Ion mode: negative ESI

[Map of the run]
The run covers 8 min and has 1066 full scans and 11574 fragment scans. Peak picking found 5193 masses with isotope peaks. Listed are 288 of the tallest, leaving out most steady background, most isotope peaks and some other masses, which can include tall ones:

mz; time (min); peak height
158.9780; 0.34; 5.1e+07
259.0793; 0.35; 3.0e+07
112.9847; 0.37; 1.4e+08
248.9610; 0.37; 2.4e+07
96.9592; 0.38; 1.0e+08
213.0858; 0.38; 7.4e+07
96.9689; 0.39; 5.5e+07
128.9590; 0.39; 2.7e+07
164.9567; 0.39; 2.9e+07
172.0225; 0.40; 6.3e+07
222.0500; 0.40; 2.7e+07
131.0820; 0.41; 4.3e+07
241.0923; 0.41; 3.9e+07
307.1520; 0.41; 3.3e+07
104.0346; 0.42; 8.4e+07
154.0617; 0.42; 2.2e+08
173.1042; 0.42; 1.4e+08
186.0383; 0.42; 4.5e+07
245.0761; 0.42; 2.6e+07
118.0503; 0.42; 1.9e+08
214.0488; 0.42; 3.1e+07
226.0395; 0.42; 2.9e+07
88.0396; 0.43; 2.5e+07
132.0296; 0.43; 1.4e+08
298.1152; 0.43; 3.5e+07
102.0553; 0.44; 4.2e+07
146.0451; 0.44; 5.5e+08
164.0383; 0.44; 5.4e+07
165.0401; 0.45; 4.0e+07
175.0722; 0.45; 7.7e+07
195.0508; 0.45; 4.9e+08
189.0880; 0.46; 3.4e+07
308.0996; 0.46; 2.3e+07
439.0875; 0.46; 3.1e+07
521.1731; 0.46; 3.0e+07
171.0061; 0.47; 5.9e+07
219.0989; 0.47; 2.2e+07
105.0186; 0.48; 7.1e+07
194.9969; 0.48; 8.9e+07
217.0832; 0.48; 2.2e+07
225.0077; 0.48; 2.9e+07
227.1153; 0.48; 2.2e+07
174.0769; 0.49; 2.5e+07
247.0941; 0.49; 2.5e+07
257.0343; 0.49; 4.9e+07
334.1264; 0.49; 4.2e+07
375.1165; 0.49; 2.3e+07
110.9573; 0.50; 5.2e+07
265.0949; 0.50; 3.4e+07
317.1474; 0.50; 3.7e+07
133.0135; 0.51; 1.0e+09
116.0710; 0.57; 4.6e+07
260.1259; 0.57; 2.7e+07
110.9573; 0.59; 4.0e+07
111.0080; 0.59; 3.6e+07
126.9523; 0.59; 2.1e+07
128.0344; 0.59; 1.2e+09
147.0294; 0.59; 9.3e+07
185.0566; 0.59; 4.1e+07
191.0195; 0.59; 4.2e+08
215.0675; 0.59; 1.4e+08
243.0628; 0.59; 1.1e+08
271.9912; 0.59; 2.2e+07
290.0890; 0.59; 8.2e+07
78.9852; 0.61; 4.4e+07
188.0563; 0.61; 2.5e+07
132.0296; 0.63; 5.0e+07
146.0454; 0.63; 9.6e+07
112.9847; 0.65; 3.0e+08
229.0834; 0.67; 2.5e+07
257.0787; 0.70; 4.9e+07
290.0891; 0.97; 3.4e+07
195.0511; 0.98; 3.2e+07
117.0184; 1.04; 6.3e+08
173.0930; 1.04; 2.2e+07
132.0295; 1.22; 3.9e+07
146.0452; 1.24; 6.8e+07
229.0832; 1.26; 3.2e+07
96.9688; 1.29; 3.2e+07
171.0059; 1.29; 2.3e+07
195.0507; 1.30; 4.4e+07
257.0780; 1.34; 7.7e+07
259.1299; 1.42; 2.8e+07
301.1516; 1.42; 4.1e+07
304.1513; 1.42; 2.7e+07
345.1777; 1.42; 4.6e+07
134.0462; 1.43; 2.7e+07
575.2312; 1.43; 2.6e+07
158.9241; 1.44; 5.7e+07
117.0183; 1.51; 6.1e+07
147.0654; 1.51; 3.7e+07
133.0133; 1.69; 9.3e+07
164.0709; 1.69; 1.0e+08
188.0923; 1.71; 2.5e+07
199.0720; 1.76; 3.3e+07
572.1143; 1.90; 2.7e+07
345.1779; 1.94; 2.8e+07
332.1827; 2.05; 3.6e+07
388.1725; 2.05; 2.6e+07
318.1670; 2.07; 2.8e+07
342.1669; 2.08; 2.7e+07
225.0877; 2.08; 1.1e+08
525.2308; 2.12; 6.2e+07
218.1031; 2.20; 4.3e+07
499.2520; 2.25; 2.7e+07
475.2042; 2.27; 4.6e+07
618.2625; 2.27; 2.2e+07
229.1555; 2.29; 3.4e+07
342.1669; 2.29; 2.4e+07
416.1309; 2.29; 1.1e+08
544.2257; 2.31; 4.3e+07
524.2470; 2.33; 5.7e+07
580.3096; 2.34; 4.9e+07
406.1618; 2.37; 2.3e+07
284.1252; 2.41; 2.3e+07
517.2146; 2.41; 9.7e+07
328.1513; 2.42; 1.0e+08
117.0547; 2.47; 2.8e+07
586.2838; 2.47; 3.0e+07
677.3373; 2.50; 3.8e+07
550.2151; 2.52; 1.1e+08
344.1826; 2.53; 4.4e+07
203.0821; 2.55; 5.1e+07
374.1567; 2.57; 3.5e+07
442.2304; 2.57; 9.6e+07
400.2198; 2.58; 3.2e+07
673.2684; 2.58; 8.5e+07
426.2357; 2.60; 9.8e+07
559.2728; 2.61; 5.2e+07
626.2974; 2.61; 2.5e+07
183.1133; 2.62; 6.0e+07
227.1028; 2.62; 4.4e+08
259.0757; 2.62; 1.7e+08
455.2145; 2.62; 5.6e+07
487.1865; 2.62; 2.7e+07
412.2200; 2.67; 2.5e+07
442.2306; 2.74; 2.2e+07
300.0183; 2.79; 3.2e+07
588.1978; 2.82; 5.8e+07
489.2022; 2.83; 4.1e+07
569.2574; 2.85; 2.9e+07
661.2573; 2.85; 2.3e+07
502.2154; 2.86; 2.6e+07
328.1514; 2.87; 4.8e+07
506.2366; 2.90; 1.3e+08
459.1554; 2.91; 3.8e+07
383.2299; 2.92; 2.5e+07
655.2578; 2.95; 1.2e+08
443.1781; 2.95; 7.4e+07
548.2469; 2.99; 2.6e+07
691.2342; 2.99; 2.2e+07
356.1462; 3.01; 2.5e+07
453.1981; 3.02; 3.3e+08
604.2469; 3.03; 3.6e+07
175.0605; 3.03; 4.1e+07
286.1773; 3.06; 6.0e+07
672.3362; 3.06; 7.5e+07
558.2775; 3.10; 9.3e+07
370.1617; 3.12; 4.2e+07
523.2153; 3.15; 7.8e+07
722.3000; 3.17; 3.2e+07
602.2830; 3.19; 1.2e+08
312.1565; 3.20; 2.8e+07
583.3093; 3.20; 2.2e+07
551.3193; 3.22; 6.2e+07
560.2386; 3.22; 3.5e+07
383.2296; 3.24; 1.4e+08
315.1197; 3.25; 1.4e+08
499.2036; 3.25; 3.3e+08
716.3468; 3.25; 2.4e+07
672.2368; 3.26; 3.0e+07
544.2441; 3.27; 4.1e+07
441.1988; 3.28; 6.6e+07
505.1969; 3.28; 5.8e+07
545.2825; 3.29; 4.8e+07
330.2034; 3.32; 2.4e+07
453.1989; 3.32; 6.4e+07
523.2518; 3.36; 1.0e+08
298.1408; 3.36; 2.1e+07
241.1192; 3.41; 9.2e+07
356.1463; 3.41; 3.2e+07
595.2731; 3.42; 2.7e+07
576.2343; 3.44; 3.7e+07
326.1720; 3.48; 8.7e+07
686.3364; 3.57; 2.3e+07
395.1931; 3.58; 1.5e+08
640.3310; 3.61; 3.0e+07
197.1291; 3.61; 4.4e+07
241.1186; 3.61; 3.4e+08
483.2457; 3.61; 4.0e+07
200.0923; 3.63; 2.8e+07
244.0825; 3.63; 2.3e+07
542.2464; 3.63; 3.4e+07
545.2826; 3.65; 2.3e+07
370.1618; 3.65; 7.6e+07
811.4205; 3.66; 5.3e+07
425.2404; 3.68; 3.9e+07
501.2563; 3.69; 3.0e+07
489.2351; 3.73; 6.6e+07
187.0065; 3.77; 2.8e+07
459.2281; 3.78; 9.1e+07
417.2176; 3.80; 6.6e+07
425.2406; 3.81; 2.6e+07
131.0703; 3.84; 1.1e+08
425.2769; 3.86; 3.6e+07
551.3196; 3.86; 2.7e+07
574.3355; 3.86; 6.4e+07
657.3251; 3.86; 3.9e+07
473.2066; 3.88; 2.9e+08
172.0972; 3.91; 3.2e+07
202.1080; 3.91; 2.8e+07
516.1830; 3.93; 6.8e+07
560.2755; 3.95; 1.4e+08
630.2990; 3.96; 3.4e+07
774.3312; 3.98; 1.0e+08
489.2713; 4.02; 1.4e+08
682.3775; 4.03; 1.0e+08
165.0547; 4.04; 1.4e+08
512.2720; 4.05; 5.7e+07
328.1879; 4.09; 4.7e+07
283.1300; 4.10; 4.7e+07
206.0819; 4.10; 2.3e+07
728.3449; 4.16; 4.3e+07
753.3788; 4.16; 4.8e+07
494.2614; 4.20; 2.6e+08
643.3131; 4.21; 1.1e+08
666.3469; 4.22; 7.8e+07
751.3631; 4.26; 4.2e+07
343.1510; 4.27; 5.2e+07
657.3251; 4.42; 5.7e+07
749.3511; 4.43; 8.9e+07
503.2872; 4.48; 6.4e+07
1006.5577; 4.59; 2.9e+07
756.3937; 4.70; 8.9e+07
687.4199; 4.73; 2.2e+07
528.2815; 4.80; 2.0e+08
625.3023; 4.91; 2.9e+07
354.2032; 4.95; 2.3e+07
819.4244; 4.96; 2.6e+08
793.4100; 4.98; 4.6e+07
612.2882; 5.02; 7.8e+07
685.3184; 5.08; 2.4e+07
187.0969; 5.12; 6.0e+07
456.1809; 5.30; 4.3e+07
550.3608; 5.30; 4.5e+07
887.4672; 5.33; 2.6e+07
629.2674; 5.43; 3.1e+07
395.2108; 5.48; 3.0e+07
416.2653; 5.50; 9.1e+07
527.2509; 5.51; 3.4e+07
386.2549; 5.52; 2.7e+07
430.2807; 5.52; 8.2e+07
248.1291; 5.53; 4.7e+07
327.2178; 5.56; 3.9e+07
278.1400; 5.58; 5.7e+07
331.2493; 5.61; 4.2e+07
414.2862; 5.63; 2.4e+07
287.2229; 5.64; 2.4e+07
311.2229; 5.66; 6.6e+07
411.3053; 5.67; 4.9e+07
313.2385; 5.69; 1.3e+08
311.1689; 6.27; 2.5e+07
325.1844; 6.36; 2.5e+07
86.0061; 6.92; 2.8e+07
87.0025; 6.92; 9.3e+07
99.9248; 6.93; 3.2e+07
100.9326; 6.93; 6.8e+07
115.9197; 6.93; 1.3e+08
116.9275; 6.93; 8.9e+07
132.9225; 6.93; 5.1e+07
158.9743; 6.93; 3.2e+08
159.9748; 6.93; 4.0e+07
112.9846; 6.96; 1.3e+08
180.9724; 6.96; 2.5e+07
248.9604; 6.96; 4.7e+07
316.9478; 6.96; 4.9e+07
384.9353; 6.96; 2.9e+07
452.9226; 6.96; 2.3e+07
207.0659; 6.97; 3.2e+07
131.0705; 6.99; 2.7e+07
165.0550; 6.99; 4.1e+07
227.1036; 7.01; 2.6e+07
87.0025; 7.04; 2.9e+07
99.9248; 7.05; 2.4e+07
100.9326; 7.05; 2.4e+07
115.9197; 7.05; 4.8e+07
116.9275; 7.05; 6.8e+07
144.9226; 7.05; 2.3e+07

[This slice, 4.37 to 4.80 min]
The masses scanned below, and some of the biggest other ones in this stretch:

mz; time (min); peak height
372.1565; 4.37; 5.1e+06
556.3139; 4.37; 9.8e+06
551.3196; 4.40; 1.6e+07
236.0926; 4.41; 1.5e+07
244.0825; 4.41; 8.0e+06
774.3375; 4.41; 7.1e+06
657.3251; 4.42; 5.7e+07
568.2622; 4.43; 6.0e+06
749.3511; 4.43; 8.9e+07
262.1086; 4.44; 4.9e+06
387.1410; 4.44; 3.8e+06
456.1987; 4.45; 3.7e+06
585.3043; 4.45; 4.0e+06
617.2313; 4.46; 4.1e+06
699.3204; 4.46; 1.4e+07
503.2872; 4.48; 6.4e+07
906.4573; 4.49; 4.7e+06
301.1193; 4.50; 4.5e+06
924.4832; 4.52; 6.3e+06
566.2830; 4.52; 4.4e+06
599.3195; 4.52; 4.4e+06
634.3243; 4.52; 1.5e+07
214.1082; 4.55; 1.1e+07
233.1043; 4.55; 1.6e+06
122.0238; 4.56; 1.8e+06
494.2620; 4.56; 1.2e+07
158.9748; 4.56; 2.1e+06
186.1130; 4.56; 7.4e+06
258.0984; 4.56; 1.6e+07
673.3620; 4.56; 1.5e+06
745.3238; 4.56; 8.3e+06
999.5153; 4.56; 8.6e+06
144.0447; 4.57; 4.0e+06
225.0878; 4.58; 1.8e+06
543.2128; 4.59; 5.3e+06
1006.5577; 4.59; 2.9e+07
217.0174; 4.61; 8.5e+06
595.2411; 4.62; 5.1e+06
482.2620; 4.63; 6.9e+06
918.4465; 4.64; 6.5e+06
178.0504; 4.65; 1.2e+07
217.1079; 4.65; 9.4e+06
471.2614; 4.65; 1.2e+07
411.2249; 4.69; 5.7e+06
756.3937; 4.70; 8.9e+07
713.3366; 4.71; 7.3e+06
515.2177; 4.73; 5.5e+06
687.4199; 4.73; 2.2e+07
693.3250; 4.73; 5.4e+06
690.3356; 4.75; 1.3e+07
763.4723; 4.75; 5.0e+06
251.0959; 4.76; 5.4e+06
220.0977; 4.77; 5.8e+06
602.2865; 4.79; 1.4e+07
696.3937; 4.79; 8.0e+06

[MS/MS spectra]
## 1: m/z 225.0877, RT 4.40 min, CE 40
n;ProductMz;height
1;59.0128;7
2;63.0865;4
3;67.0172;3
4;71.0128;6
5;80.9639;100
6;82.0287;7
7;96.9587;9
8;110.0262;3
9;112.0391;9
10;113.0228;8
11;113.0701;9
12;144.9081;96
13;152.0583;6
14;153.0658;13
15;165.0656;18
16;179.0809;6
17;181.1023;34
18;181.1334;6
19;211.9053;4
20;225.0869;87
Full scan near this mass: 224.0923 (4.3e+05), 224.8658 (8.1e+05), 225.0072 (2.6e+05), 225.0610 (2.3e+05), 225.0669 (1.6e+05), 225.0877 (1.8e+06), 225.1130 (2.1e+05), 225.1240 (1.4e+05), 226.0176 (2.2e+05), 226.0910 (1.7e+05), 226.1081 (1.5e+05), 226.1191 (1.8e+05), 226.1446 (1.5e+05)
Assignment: Composition C10H13N2O4-; not identified further. Some main peaks are unassigned, so the spectrum may be mixed. The spectrum may be mixed.

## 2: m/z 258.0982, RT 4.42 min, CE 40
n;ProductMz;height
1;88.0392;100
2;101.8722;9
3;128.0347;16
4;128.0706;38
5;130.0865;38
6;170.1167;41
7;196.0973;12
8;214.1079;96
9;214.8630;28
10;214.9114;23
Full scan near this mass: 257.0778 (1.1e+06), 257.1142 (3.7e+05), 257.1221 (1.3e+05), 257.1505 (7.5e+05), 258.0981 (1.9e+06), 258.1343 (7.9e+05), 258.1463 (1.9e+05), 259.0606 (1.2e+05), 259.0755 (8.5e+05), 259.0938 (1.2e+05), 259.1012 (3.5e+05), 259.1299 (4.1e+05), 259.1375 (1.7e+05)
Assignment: Composition C11H16NO6-; not identified further. Confidence 0.97. Class: Carboxylic acids and derivatives. A better scan would help confirm this.
Fragment ions: m/z 88.0392 C3H6NO2-; m/z 128.0347 C5H6NO3-; m/z 128.0706 C6H10NO2-; m/z 130.0865 C6H12NO2-; m/z 170.1167 C9H16NO2- (C2O4 lost); m/z 196.0973 C10H14NO3- (CH2O3 lost); m/z 214.1079 C10H16NO4- (CO2 lost)

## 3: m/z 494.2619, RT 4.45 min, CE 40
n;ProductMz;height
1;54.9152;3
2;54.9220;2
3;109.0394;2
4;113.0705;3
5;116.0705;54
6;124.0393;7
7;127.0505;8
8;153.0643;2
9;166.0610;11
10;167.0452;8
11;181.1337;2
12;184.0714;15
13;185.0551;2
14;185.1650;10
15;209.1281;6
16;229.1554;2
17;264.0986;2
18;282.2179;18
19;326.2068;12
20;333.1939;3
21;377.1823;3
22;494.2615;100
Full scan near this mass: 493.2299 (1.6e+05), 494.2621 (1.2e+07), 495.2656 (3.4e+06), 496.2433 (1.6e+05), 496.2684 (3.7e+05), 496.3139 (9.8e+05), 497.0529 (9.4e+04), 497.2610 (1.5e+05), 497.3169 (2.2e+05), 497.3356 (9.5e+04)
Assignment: C23H36N5O7-; most likely C23H37N5O7 as [M-H]-. No structure assigned. Confidence 0.96. Class: Polypeptides.
Fragment ions: m/z 113.0705 C5H9N2O-; m/z 116.0705 C5H10NO2-; m/z 124.0393 C6H6NO2-; m/z 127.0505 C5H7N2O2-; m/z 166.0610 C7H8N3O2-; m/z 167.0452 C7H7N2O3-; m/z 181.1337 C10H17N2O-; m/z 184.0714 C7H10N3O3-; m/z 185.1650 C10H21N2O-; m/z 209.1281 C11H17N2O2-; m/z 229.1554 C11H21N2O3-; m/z 326.2068 C16H28N3O4-; m/z 333.1939 C22H25N2O-; m/z 494.2615 C23H36N5O7- precursor

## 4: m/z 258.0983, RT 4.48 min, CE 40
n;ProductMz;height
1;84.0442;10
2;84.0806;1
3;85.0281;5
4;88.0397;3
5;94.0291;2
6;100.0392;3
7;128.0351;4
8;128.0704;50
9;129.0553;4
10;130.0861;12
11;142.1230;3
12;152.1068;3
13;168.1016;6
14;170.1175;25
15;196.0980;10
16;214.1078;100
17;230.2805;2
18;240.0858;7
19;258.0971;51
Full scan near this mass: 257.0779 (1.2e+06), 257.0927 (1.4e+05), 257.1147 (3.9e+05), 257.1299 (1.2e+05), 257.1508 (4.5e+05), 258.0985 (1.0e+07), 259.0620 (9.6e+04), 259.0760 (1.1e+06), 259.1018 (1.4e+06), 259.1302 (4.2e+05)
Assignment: Ion formula probably C11H16NO6-. Confidence 0.52.
Chance of each structure for C11H17NO6 [M-H]-: 2-(oxane-2-carbonylamino)pentanedioic acid, O=C(O)CCC(NC(=O)C1CCCCO1)C(=O)O 0.05; O=C(O)CCC(C(=O)O)N1CCCCC1C(=O)O (in silico) 0.04; 2-[(2-methyloxolane-2-carbonyl)amino]pentanedioic acid, CC1(C(=O)NC(CCC(=O)O)C(=O)O)CCCO1 0.04; other 0.87
Fragment ions: m/z 84.0442 C4H6NO-; m/z 85.0281 C4H5O2-; m/z 128.0351 C5H6NO3-; m/z 128.0704 C6H10NO2-; m/z 130.0861 C6H12NO2-; m/z 168.1016 C9H14NO2- (C2H2O4 lost); m/z 170.1175 C9H16NO2- (C2O4 lost); m/z 214.1078 C10H16NO4- (CO2 lost); m/z 240.0858 C11H14NO5- (H2O lost); m/z 258.0971 C11H16NO6- precursor

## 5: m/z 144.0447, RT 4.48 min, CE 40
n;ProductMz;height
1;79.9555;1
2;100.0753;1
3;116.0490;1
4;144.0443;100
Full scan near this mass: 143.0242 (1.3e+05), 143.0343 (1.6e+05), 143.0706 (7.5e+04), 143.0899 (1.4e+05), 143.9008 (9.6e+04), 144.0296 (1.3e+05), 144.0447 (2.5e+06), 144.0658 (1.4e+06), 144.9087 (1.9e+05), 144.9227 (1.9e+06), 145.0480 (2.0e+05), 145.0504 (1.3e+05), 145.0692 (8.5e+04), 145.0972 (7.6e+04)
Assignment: Ion formula probably C9H6NO-. A better scan would help confirm this.

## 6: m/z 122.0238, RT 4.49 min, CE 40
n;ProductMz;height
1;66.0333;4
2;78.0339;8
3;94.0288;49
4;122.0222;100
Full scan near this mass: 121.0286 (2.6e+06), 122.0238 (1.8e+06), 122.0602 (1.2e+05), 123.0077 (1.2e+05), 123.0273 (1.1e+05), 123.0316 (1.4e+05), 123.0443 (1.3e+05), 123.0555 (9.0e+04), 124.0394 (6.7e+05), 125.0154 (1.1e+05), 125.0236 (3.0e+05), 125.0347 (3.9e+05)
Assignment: C6H4NO2-; most likely C6H5NO2 as [M-H]-. No structure assigned. Confidence 0.99.
Chance of each structure for C6H5NO2 [M-H]-: Isonicotinic acid, O=C(O)c1ccncc1 0.24; nicotinic acid, O=C(O)c1cccnc1 0.10; 1,4-dihydrofuro[3,4-b]pyrrol-6-one, O=C1OCc2cc[nH]c21 0.10; 2-hydroxy-4-iminocyclohexa-2,5-dien-1-one, N=C1C=CC(=O)C(O)=C1 0.06; 1H-pyrrole-2,5-dicarbaldehyde, O=Cc1ccc(C=O)[nH]1 0.05; other 0.45
Fragment ions: m/z 66.0333 C4H4N- (C2O2 lost); m/z 78.0339 C5H4N- (CO2 lost); m/z 94.0288 C5H4NO- (CO lost); m/z 122.0222 C6H4NO2- precursor

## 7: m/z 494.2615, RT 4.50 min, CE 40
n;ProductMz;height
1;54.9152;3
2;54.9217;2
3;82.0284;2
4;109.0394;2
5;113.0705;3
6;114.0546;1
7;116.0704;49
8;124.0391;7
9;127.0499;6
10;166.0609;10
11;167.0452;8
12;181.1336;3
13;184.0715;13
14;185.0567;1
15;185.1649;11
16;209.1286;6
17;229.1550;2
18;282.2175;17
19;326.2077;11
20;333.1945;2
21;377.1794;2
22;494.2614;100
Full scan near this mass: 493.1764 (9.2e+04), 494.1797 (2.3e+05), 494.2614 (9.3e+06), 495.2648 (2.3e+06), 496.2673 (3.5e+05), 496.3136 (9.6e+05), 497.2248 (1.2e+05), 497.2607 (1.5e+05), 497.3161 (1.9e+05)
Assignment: C23H36N5O7-; most likely C23H37N5O7 as [M-H]-. No structure assigned. Confidence 0.96. Class: Polypeptides.
Fragment ions: m/z 113.0705 C5H9N2O-; m/z 116.0704 C5H10NO2-; m/z 124.0391 C6H6NO2-; m/z 127.0499 C5H7N2O2-; m/z 166.0609 C7H8N3O2-; m/z 167.0452 C7H7N2O3-; m/z 181.1336 C10H17N2O-; m/z 184.0715 C7H10N3O3-; m/z 185.1649 C10H21N2O-; m/z 209.1286 C11H17N2O2-; m/z 229.1550 C11H21N2O3-; m/z 282.2175 C15H28N3O2-; m/z 333.1945 C22H25N2O-; m/z 377.1794 C18H25N4O5-; m/z 494.2614 C23H36N5O7- precursor

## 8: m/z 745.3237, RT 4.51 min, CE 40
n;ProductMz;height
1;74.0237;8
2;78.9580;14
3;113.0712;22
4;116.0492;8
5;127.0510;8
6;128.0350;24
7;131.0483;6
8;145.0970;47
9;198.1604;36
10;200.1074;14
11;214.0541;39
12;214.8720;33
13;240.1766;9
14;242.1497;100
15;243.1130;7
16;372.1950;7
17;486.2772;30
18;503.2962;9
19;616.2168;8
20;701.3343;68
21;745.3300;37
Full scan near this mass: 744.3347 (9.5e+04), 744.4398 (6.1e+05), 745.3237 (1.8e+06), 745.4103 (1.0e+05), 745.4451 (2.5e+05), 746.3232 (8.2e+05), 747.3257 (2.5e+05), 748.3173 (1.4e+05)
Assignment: Fragments with one fitting formula: 113.0712 C5H9N2O-, 74.0237 C2H4NO2-.

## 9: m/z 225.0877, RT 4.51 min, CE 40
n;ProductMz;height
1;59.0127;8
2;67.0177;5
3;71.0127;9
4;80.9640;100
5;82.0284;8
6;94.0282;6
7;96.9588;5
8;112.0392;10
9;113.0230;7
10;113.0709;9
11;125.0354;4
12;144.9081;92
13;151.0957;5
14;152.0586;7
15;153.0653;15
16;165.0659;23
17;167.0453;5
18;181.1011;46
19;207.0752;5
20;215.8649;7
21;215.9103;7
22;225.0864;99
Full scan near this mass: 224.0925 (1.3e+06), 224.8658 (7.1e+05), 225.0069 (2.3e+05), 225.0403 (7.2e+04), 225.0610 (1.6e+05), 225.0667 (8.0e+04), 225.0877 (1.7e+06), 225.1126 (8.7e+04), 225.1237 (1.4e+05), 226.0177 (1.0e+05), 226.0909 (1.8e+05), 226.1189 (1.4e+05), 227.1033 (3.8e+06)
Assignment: Composition C10H13N2O4-; not identified further. The spectrum may be mixed.

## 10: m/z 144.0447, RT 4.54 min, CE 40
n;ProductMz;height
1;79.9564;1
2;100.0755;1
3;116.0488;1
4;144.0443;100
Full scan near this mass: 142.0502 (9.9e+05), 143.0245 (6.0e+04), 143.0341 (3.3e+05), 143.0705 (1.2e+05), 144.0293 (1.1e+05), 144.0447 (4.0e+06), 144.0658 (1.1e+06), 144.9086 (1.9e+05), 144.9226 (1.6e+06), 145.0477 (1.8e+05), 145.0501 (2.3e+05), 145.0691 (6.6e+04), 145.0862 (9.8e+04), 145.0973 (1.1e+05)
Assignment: Ion formula probably C9H6NO-. A better scan would help confirm this.

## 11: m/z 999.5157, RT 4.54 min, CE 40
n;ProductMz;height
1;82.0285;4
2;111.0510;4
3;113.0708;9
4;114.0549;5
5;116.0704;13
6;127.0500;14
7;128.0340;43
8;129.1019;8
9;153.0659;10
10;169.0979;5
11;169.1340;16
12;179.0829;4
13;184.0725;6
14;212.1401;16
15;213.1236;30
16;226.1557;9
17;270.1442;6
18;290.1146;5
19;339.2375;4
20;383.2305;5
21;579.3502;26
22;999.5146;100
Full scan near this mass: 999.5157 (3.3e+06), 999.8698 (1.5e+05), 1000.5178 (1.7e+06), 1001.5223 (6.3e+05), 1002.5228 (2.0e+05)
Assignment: Fragments with one fitting formula: 169.1340 C9H17N2O-, 128.0340 C5H6NO3-, 116.0704 C5H10NO2-, 114.0549 C5H8NO2-, 113.0708 C5H9N2O-.

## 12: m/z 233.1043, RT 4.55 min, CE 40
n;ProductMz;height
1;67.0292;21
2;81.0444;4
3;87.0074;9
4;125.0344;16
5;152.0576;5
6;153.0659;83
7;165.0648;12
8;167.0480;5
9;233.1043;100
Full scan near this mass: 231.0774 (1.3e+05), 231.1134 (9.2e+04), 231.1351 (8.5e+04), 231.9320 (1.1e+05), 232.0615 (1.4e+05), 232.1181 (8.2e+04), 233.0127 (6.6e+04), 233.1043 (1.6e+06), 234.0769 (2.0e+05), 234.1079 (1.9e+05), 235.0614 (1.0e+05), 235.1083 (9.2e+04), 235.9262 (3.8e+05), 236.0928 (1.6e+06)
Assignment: C11H14N4O2, seen as [M-H]-. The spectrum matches Cyclo(his-pro), O=C1NC(Cc2cnc[nH]2)C(=O)N2CCCC12 (MSI level 2). Belongs to Organic acids and derivatives / Carboxylic acids and derivatives.
Fragment ions: m/z 67.0292 C3H3N2-; m/z 125.0344 C5H5N2O2-; m/z 153.0659 C7H9N2O2- (C4H4N2 lost); m/z 165.0648 C8H9N2O2- (C3H4N2 lost); m/z 233.1043 C11H13N4O2- precursor

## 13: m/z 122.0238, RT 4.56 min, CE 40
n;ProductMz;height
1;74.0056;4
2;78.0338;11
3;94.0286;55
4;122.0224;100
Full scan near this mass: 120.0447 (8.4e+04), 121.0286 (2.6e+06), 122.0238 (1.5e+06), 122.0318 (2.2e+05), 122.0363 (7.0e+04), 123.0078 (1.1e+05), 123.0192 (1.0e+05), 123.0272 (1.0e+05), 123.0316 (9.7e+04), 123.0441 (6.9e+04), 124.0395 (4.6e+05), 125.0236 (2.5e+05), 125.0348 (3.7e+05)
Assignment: C6H4NO2-; most likely C6H5NO2 as [M-H]-. No structure assigned. Confidence 0.83.
Fragment ions: m/z 78.0338 C5H4N- (CO2 lost); m/z 94.0286 C5H4NO- (CO lost); m/z 122.0224 C6H4NO2- precursor

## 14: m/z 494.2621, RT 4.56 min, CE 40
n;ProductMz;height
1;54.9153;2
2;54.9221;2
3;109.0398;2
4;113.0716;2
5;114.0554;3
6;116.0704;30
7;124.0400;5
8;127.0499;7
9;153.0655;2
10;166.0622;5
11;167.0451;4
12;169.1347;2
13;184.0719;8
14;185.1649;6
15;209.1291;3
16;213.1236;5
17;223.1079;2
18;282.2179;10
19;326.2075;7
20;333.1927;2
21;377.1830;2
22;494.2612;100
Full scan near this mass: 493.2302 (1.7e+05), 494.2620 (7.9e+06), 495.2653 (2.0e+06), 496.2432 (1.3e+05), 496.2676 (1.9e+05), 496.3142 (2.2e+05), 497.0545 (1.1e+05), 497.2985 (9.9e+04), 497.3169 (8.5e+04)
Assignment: C23H36N5O7-; most likely C23H37N5O7 as [M-H]-. No structure assigned. Confidence 0.94. Class: Polypeptides.
Fragment ions: m/z 109.0398 C5H5N2O-; m/z 113.0716 C5H9N2O-; m/z 114.0554 C5H8NO2-; m/z 116.0704 C5H10NO2-; m/z 124.0400 C6H6NO2-; m/z 127.0499 C5H7N2O2-; m/z 153.0655 C7H9N2O2-; m/z 167.0451 C7H7N2O3-; m/z 184.0719 C7H10N3O3-; m/z 185.1649 C10H21N2O-; m/z 209.1291 C11H17N2O2-; m/z 213.1236 C10H17N2O3-; m/z 223.1079 C11H15N2O3-; m/z 494.2612 C23H36N5O7- precursor

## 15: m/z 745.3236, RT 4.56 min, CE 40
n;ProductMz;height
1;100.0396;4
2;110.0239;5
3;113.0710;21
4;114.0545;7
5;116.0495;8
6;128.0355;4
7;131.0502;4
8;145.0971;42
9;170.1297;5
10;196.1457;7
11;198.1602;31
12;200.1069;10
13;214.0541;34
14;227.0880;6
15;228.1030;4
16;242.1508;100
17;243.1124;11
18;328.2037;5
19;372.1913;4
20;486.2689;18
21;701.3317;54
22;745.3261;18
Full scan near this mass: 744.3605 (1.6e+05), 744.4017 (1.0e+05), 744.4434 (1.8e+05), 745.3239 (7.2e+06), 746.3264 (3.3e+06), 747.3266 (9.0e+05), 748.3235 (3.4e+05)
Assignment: Precursor loses CO2 to 701.3317. Fragments with one fitting formula: 116.0495 C8H6N-, 113.0710 C5H9N2O-.

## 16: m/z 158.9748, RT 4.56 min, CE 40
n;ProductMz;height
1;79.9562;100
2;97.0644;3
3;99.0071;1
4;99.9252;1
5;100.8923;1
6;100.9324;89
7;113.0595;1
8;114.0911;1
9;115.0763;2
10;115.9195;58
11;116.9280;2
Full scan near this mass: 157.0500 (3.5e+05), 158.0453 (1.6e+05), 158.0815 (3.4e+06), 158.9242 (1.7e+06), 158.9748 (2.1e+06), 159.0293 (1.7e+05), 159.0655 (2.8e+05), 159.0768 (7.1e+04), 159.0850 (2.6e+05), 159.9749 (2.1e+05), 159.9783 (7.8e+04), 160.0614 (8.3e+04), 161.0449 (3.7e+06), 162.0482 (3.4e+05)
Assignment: Reads as inorganic or metal-containing ion. Confidence 0.80. The spectrum may be mixed.

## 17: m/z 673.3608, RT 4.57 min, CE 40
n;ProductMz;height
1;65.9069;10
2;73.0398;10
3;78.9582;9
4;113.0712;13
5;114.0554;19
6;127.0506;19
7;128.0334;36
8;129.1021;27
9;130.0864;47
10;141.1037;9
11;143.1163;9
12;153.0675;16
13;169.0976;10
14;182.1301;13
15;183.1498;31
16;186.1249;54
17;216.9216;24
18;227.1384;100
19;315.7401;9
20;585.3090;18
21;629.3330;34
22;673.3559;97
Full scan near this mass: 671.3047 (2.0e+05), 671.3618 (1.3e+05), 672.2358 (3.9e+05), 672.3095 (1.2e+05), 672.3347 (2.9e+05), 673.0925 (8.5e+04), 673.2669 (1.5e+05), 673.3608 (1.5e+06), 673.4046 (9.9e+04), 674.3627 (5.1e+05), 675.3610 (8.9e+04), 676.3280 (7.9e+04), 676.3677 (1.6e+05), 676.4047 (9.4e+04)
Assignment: Fragments with one fitting formula: 114.0554 C5H8NO2-, 113.0712 C5H9N2O-, 73.0398 C2H5N2O-.

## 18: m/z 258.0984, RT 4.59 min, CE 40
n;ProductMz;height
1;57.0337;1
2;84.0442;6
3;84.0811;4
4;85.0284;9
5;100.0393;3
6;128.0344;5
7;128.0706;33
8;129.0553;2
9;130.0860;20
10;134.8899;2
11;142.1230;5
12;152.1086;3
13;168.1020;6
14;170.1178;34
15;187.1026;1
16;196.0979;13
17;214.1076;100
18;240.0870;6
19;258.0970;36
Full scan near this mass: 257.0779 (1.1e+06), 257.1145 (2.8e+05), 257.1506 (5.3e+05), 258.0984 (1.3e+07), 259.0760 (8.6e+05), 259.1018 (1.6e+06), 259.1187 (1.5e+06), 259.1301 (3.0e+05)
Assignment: Ion formula probably C11H16NO6-. Confidence 0.52.
Chance of each structure for C11H17NO6 [M-H]-: 2-(oxane-2-carbonylamino)pentanedioic acid, O=C(O)CCC(NC(=O)C1CCCCO1)C(=O)O 0.05; O=C(O)CCC(C(=O)O)N1CCCCC1C(=O)O (in silico) 0.04; 2-[(2-methyloxolane-2-carbonyl)amino]pentanedioic acid, CC1(C(=O)NC(CCC(=O)O)C(=O)O)CCCO1 0.04; other 0.87
Fragment ions: m/z 84.0442 C4H6NO-; m/z 85.0284 C4H5O2-; m/z 128.0344 C5H6NO3-; m/z 128.0706 C6H10NO2-; m/z 130.0860 C6H12NO2-; m/z 142.1230 C8H16NO-; m/z 168.1020 C9H14NO2- (C2H2O4 lost); m/z 170.1178 C9H16NO2- (C2O4 lost); m/z 214.1076 C10H16NO4- (CO2 lost); m/z 240.0870 C11H14NO5- (H2O lost); m/z 258.0970 C11H16NO6- precursor

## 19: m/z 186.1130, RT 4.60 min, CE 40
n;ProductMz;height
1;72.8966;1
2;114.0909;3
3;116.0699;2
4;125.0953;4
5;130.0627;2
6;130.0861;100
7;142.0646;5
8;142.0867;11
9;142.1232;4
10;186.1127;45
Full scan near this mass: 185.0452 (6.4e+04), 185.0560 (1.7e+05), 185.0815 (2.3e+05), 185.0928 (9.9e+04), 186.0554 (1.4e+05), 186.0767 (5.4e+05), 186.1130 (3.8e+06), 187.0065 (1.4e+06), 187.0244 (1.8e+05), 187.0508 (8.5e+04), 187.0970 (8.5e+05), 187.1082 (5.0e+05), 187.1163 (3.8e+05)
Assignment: C9H16NO3-; most likely C9H17NO3 as [M-H]-. No structure assigned. Confidence 0.98. Class: Carboxylic acids and derivatives.
Fragment ions: m/z 130.0861 C6H12NO2- (C3H4O lost); m/z 142.0867 C7H12NO2- (C2H4O lost); m/z 186.1127 C9H16NO3- precursor

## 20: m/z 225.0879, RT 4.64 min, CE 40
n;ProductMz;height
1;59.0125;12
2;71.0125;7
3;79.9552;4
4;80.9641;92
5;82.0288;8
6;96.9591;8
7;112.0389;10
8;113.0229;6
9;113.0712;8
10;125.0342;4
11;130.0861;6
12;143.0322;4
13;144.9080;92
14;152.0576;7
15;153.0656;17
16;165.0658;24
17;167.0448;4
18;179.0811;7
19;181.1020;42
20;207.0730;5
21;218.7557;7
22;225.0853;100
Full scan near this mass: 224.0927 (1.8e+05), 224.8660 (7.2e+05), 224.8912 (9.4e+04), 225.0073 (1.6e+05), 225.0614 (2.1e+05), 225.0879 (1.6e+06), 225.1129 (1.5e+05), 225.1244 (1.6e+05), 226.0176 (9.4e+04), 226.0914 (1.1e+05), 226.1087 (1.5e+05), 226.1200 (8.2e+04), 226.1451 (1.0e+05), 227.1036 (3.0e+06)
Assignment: Composition C10H13N2O4-; not identified further.

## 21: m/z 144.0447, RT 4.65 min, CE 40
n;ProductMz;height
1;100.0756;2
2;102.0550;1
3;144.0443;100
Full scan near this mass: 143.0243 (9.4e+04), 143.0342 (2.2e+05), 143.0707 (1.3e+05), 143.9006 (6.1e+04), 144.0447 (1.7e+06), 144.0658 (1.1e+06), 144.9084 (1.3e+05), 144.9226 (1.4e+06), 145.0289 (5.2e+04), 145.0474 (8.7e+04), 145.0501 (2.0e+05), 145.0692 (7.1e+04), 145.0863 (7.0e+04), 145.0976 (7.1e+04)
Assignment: C9H6NO-; most likely C9H7NO as [M-H]-. No structure assigned.

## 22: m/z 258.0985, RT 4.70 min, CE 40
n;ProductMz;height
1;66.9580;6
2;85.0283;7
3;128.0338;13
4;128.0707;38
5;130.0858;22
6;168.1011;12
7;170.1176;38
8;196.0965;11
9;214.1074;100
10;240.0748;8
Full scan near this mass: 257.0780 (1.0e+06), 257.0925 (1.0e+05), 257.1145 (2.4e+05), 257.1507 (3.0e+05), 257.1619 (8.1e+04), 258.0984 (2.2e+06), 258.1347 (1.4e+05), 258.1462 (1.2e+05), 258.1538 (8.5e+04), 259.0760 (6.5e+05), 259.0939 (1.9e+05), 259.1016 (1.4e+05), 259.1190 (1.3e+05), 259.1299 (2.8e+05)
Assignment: Ion formula probably C11H16NO6-. Confidence 0.52.
Fragment ions: m/z 85.0283 C4H5O2-; m/z 128.0338 C5H6NO3-; m/z 128.0707 C6H10NO2-; m/z 130.0858 C6H12NO2-; m/z 168.1011 C9H14NO2- (C2H2O4 lost); m/z 170.1176 C9H16NO2- (C2O4 lost); m/z 196.0965 C10H14NO3- (CH2O3 lost); m/z 214.1074 C10H16NO4- (CO2 lost)

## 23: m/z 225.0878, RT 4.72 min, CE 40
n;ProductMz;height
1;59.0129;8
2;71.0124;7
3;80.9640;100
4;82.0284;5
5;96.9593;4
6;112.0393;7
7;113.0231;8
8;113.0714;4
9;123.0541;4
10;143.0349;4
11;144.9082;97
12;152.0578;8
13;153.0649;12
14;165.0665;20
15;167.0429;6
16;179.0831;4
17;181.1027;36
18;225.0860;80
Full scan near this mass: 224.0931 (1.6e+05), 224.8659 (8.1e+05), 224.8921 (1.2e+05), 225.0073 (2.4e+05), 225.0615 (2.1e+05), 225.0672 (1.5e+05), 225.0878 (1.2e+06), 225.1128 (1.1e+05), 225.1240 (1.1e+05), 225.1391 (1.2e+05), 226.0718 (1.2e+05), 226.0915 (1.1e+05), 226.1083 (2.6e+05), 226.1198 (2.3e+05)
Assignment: Composition C10H13N2O4-; not identified further. Some main peaks are unassigned, so the spectrum may be mixed. The spectrum may be mixed.

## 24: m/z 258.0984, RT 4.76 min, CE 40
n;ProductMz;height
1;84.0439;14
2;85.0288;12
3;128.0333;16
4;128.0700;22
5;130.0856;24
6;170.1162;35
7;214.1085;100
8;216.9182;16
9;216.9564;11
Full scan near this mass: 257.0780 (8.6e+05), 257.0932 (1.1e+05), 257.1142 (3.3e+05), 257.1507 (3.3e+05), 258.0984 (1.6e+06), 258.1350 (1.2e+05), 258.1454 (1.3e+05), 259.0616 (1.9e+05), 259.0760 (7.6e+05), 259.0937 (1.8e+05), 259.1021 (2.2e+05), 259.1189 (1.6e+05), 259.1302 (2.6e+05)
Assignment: Ion formula probably C11H16NO6-.

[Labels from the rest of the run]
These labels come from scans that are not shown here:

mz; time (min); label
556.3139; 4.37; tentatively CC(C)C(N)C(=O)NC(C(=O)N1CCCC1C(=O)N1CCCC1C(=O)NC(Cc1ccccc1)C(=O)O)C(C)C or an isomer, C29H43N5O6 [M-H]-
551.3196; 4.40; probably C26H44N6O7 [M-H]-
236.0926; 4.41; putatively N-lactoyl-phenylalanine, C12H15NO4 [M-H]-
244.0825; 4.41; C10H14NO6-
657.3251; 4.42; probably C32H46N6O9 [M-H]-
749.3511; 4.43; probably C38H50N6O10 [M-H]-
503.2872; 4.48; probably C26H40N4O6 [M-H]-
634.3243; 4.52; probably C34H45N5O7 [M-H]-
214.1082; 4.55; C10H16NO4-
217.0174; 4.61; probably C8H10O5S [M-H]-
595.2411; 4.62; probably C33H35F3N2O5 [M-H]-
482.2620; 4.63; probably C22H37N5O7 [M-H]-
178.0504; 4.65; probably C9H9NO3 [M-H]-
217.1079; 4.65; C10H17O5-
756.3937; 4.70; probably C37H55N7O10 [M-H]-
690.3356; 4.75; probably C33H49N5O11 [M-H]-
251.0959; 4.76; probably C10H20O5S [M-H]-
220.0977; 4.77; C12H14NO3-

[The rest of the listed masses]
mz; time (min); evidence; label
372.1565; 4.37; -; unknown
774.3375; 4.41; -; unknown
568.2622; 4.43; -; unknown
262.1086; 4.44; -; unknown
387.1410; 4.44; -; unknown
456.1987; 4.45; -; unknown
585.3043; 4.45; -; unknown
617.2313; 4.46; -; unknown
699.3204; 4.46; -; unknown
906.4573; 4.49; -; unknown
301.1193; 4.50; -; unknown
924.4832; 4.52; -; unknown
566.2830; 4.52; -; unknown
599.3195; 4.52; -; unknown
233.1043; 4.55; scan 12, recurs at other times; putatively Cyclo(his-pro), C11H14N4O2 [M-H]- (perhaps background, or a peak's tail)
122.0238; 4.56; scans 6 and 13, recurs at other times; probably C6H5NO2 [M-H]- (perhaps background, or a peak's tail)
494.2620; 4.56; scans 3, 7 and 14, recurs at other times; probably C23H37N5O7 [M-H]- (perhaps background, or a peak's tail)
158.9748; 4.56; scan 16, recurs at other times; probably an inorganic or metal-containing ion (perhaps background, or a peak's tail)
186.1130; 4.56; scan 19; probably C9H17NO3 [M-H]-
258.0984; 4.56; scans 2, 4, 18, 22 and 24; probably C11H16NO6-
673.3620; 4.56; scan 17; unknown
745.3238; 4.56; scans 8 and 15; unknown
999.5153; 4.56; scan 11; unknown
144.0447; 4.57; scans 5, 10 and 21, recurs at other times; probably C9H7NO [M-H]- (perhaps background, or a peak's tail)
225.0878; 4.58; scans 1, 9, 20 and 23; probably C10H13N2O4- (the spectrum may be mixed)
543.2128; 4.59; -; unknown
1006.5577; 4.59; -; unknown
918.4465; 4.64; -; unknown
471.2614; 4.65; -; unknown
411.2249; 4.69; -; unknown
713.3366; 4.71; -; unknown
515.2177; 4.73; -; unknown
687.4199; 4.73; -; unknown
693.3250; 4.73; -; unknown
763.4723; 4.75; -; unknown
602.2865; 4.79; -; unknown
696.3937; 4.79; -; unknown